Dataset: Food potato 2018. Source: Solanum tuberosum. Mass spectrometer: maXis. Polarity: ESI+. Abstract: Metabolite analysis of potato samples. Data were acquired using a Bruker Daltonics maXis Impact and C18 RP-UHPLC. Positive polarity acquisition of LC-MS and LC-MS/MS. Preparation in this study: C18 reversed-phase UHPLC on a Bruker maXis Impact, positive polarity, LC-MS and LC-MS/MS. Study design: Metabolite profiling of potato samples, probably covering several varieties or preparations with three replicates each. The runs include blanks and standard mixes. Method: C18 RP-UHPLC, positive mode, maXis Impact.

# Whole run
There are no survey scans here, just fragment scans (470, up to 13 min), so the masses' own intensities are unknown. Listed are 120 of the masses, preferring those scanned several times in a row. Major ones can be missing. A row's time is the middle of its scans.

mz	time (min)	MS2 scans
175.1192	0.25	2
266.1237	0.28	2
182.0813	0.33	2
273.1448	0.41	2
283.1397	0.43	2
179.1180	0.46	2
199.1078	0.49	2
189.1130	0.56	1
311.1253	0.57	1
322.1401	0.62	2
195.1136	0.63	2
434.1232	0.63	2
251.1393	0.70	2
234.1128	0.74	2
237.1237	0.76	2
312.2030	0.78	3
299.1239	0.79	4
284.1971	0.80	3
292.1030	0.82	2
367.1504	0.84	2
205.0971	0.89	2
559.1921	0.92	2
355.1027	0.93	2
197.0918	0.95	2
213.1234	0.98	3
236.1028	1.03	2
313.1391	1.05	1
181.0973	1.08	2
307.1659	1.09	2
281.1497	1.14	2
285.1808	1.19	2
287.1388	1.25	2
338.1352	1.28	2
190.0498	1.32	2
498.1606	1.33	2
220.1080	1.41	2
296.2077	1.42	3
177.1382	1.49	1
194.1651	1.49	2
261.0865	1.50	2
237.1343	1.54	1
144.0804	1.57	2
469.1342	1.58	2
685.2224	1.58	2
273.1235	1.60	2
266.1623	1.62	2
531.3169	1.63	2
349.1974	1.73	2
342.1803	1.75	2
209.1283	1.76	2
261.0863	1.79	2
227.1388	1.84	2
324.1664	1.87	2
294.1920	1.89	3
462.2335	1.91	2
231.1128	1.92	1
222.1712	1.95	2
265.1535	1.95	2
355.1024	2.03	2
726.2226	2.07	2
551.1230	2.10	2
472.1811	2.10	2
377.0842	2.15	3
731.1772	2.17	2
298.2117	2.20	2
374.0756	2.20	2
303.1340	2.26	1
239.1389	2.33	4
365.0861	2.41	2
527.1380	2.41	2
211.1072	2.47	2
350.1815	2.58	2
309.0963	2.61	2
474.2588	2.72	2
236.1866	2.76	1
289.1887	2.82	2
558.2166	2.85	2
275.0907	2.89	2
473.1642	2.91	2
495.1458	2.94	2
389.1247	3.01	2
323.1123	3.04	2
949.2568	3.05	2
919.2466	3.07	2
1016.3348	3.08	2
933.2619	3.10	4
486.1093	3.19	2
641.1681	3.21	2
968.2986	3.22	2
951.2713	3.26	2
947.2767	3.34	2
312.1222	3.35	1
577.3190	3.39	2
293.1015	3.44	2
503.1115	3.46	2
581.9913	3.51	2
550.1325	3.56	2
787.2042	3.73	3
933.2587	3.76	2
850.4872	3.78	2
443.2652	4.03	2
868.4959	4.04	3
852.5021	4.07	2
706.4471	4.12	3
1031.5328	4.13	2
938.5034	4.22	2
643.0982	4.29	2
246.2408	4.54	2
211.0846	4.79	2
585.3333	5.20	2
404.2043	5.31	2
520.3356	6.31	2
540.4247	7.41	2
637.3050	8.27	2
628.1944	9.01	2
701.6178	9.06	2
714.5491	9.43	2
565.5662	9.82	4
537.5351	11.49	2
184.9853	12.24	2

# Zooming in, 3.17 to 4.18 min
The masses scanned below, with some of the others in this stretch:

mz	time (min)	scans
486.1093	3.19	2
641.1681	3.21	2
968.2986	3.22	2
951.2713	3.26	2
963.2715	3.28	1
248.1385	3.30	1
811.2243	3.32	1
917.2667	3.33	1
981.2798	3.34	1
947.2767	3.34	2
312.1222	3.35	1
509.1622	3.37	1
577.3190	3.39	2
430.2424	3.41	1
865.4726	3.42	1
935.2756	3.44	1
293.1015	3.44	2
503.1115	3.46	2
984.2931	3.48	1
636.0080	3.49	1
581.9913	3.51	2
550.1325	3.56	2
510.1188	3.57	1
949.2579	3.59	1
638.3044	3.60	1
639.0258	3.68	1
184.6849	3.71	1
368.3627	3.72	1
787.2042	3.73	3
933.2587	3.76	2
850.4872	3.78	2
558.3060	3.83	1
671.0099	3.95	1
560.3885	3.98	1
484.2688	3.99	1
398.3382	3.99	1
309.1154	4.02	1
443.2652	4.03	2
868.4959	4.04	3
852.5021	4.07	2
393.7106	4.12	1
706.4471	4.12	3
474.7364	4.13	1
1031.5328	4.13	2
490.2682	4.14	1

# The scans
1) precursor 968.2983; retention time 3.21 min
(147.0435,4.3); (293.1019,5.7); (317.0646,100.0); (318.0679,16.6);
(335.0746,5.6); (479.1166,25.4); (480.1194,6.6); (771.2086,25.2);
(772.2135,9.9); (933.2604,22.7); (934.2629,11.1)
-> Precursor loses H2O + NH3 to 933.2604. Tentative composition C43H54NO24+.

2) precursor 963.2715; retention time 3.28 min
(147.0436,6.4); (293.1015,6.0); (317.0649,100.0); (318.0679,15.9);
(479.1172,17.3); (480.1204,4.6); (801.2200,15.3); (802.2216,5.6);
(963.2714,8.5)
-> Precursor loses C6H10O5 to 801.2200. Fragments: 801.2200 C38H41O19+, 479.1172 C22H23O12+, 317.0649 C16H13O7+, 293.1015 C15H17O6+, 147.0436 C9H7O2+. [M]+ of C44H51O24; a weak lead is COc1cc(C=CC(=O)OC2C(C)OC(OCC3OC(Oc4cc5c(OC6OC(CO)C(O)C(O)C6O)cc(O)cc5[o+]c4-c4cc(O)c(O)c(OC)c4)C(O)C(O)C3O)C(O)C2O)ccc1O or something close to it. Class: Flavonoids.
Ranked candidates for C44H51O24 [M]+:
  COc1cc(C=CC(=O)OC2C(C)OC(OCC3OC(Oc4cc5c(OC6OC(CO)C(O)C(O)C6O)cc(O)cc5[o+]c4-c4cc(O)c(O)c(OC)c4)C(O)C(O)C3O)C(O)C2O)ccc1O, p=33%
  COc1ccc(C=CC(=O)OC2C(C)OC(OCC3OC(Oc4cc5c(OC6OC(CO)C(O)C(O)C6O)cc(O)cc5[o+]c4-c4cc(O)c(O)c(OC)c4)C(O)C(O)C3O)C(O)C2O)cc1O, p=4%
  COc1cc(C=CC(=O)OC2C(O)C(C)OC(OC3C(CO)OC(Oc4cc5c(OC6OC(CO)C(O)C(O)C6O)cc(O)cc5[o+]c4-c4cc(O)c(O)c(OC)c4)C(O)C3O)C2O)ccc1O, p=4%
  other, p=59%

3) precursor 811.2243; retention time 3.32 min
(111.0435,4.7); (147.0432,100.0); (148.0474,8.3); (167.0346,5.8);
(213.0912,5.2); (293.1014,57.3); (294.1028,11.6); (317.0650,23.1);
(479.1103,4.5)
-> Peaks explained: 293.1014 C15H17O6+, 147.0432 C9H7O2+. Tentative composition C36H43O21+.

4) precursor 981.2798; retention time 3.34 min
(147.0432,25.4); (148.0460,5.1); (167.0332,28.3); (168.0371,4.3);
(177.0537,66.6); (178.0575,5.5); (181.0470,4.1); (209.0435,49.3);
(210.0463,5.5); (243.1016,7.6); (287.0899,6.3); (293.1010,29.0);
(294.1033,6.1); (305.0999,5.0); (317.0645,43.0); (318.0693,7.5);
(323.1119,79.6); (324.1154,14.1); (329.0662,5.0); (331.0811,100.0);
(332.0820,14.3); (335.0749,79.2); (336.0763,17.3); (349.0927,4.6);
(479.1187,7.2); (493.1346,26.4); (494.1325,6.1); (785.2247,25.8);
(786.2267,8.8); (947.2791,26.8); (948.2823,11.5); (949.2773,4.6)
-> Fragment formulas: 335.0749 C16H15O8+, 331.0811 C17H15O7+, 323.1119 C16H19O7+, 317.0645 C16H13O7+, 209.0435 C10H9O5+, 177.0537 C10H9O3+. Tentative composition C44H53O25+.

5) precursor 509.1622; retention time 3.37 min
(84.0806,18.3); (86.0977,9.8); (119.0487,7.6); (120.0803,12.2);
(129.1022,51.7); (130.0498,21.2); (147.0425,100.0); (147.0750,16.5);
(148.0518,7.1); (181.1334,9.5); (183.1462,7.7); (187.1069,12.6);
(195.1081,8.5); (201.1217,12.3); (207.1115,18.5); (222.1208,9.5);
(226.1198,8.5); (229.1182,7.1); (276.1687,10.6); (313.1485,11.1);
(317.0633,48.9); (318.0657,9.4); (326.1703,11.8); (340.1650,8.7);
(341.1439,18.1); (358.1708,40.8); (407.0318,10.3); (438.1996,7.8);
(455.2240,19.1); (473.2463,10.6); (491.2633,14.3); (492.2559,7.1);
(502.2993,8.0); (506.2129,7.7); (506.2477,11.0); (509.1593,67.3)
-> By mass alone: 147.0750 C5H11N2O3+, 130.0498 C5H8NO3+, 120.0803 C8H10N+, 84.0806 C5H10N+.

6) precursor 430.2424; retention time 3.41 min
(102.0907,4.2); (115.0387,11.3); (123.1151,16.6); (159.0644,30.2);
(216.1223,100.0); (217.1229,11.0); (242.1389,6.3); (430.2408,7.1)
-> Assigned ions: 242.1389 C12H20NO4+, 216.1223 C10H18NO4+, 159.0644 C7H11O4+, 115.0387 C5H7O3+. [M+H]+ of C21H35NO8, probably COC(=O)CCC(=O)OCCN1C(C)(C)CC(OC(=O)CCC(=O)OC)CC1(C)C.
Ranked candidates for C21H35NO8 [M+H]+:
  COC(=O)CCC(=O)OCCN1C(C)(C)CC(OC(=O)CCC(=O)OC)CC1(C)C, p=78%
  other, p=22%

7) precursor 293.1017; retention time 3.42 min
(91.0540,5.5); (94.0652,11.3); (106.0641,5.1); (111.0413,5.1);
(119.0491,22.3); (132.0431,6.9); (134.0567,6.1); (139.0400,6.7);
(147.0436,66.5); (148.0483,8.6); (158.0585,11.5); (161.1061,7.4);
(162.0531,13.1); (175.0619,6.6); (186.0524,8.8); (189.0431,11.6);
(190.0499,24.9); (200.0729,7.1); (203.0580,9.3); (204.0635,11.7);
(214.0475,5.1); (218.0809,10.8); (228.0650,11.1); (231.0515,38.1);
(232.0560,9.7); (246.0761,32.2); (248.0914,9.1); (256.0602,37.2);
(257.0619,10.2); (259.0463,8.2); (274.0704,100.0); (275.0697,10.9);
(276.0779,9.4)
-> Precursor loses C6H10O4 to 147.0436. Assigned ions: 147.0436 C9H7O2+, 119.0491 C8H7O+, 91.0540 C7H7+. Tentative composition C15H17O6+. Some main peaks are unassigned, so the spectrum may be mixed.

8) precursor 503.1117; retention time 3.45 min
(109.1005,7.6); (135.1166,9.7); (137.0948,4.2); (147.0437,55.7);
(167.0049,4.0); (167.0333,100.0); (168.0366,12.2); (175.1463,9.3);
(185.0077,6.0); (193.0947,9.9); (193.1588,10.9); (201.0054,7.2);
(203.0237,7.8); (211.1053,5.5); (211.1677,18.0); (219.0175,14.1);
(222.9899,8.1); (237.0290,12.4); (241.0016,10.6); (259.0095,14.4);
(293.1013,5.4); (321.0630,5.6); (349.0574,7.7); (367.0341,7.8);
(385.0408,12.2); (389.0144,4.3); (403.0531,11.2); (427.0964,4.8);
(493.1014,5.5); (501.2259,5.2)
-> By mass alone: 135.1166 C10H15+, 109.1005 C8H13+. Ranked ion formulas (unconfirmed): C17H24N2NaO14+, score 0.18.

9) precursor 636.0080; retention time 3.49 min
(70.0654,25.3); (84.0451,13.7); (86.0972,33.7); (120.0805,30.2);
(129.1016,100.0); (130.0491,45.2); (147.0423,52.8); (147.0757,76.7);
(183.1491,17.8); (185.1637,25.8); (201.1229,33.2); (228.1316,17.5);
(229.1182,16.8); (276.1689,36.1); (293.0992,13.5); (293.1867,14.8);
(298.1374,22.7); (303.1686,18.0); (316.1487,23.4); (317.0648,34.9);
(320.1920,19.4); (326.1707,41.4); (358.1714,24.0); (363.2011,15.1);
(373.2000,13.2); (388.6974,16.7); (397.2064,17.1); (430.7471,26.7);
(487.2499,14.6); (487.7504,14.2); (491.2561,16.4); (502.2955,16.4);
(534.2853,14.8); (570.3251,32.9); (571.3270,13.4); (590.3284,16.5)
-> By mass alone: 147.0757 C5H11N2O3+, 130.0491 C5H8NO3+, 120.0805 C8H10N+, 86.0972 C5H12N+, 70.0654 C4H8N+.

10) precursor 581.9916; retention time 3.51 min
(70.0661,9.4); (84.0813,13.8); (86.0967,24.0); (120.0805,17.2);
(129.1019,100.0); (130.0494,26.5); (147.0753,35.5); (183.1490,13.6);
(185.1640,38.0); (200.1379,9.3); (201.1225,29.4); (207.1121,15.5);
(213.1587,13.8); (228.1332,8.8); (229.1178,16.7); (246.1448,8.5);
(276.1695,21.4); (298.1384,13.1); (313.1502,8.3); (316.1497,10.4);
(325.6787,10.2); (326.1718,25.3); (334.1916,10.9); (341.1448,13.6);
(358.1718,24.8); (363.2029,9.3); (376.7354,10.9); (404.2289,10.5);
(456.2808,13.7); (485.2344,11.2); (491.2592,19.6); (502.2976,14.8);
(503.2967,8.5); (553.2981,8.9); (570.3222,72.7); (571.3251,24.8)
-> By mass alone: 147.0753 C5H11N2O3+, 130.0494 C5H8NO3+, 120.0805 C8H10N+, 86.0967 C5H12N+, 84.0813 C5H10N+.

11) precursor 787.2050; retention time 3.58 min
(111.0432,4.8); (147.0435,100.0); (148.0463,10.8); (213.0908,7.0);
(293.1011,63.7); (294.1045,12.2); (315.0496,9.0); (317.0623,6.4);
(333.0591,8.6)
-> Peaks explained: 333.0591 C16H13O8+, 315.0496 C16H11O7+, 293.1011 C15H17O6+, 147.0435 C9H7O2+. Tentative composition C37H39O19+.

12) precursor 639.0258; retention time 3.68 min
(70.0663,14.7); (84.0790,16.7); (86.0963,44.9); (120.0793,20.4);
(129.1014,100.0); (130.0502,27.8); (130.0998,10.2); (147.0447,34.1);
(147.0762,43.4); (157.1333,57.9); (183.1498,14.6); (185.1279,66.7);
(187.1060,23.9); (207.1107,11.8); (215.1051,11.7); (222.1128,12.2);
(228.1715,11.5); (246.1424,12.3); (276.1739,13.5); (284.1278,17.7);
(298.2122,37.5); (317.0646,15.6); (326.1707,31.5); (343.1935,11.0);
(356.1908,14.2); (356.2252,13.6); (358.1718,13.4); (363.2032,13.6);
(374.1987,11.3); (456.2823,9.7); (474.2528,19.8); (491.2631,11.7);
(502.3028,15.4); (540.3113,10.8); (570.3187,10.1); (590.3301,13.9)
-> By mass alone: 130.0502 C5H8NO3+, 86.0963 C5H12N+.

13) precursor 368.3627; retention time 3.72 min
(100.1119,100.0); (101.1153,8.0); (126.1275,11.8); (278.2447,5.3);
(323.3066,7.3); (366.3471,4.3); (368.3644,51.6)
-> Peaks explained: 323.3066 C20H39N2O+, 126.1275 C8H16N+, 100.1119 C6H14N+. Likely formula C22H45N3O ([M+H]+, ion C22H46N3O+).
Ranked candidates for C22H45N3O [M+H]+:
  C=CCCCCCCCC(=O)N(CCCCN(C)C)CCCCN(C)C (in silico), p=20%
  other, p=80%

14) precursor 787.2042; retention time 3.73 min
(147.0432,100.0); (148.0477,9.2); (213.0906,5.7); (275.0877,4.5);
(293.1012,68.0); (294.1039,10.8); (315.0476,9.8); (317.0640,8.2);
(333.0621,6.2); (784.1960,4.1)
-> Fragments: 333.0621 C16H13O8+, 317.0640 C16H13O7+, 315.0476 C16H11O7+, 293.1012 C15H17O6+, 213.0906 C14H13O2+, 147.0432 C9H7O2+. Likely formula C37H38O19 ([M+H]+, ion C37H39O19+).

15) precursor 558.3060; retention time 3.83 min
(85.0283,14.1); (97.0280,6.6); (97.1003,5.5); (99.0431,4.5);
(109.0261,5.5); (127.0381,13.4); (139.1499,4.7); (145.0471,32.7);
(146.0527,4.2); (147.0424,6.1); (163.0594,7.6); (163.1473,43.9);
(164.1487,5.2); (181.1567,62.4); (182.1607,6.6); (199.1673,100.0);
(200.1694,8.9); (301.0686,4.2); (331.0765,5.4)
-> By mass alone: 97.1003 C7H13+, 85.0283 C4H5O2+.

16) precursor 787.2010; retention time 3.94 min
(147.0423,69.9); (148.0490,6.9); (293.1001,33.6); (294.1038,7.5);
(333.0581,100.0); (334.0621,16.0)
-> Tentative composition C37H39O19+. This scan alone may not settle the call.

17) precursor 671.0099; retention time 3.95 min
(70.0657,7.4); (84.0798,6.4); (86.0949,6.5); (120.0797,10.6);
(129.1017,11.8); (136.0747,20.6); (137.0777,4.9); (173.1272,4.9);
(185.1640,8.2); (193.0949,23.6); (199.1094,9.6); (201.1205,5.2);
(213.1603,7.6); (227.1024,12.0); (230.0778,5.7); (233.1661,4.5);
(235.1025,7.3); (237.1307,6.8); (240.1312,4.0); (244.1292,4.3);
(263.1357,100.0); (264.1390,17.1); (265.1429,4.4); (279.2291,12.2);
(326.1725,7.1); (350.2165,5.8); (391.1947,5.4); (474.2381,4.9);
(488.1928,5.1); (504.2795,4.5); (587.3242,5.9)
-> By mass alone: 84.0798 C5H10N+, 70.0657 C4H8N+.

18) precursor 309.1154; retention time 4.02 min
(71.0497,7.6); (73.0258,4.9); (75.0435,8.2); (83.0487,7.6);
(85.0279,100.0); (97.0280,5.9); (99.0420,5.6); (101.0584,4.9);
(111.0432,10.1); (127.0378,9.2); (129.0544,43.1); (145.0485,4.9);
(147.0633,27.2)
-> Precursor loses C6H10O5 to 147.0633. Tentative composition C12H21O9+. This scan alone may not settle the call.
Ranked candidates for C12H22O10 [M+H-H2O]+:
  Neohesperidose, CC1OC(OC2C(O)OC(CO)C(O)C2O)C(O)C(O)C1O, p=23%
  Robinose, CC1OC(OCC2OC(O)C(O)C(O)C2O)C(O)C(O)C1O, p=8%
  beta-Fucp-(1->3)-Glcp, CC1OC(OC2C(O)C(O)OC(CO)C2O)C(O)C(O)C1O, p=4%
  other, p=65%

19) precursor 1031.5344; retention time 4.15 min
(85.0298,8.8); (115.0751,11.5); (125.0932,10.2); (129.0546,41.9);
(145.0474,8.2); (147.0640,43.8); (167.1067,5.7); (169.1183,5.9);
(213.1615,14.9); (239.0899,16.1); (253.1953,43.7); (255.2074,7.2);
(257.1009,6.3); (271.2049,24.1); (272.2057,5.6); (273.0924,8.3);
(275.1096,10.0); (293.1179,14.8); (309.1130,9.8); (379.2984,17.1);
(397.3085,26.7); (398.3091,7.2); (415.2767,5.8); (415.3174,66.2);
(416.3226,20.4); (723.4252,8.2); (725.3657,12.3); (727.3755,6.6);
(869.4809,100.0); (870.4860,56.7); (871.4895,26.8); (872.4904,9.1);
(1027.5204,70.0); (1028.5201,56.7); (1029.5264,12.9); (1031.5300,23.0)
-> Precursor loses C6H10O5 to 869.4809. Peaks explained: 415.3174 C27H43O3+, 253.1953 C19H25+, 147.0640 C6H11O4+. Composition C51H83O21+; not identified further. Class: Steroids and steroid derivatives.

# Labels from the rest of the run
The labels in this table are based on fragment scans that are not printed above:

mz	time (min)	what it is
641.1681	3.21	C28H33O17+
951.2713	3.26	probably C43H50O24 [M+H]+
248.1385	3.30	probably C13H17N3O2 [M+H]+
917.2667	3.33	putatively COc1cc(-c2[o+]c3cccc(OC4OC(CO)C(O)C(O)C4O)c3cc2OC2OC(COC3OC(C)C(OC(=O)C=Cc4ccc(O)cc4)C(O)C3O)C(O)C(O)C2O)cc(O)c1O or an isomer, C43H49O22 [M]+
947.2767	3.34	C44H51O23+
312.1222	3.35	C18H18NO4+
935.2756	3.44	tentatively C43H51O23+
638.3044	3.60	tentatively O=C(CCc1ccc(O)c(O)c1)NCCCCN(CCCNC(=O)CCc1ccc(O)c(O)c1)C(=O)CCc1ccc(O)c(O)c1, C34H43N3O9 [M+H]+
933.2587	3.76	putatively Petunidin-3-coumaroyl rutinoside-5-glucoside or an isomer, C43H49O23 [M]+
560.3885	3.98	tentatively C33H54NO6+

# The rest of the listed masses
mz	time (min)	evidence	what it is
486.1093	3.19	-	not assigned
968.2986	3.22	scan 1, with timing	probably [M+NH4]+ of the molecule that gives 951.2713 (C43H50O24)
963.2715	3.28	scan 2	tentatively COc1cc(C=CC(=O)OC2C(C)OC(OCC3OC(Oc4cc5c(OC6OC(CO)C(O)C(O)C6O)cc(O)cc5[o+]c4-c4cc(O)c(O)c(OC)c4)C(O)C(O)C3O)C(O)C2O)ccc1O or an isomer, C44H51O24 [M]+
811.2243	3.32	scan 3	tentatively C36H43O21+
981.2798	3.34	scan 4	tentatively C44H53O25+
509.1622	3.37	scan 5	not assigned
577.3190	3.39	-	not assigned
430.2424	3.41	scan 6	likely COC(=O)CCC(=O)OCCN1C(C)(C)CC(OC(=O)CCC(=O)OC)CC1(C)C, C21H35NO8 [M+H]+, usually a lab contaminant
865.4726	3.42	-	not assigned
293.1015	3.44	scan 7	tentatively C15H17O6+ (the spectrum may be mixed)
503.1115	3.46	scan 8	not assigned
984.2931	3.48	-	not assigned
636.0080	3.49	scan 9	not assigned
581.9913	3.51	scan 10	not assigned
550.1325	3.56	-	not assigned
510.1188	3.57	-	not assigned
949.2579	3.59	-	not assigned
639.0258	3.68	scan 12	not assigned
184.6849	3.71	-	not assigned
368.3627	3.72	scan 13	probably C22H45N3O [M+H]+
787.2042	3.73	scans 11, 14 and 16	probably C37H38O19 [M+H]+
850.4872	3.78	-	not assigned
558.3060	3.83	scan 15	not assigned
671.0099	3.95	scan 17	not assigned
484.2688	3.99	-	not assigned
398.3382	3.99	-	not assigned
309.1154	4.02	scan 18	tentatively C12H21O9+
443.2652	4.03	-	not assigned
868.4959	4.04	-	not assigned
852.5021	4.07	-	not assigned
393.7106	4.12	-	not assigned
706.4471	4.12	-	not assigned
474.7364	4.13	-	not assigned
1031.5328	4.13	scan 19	C51H83O21+
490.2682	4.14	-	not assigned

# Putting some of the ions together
- At 3.26 min, 2 masses probably come from one molecule, C43H50O24: 951.2713 [M+H]+ and 968.2986 [M+NH4]+.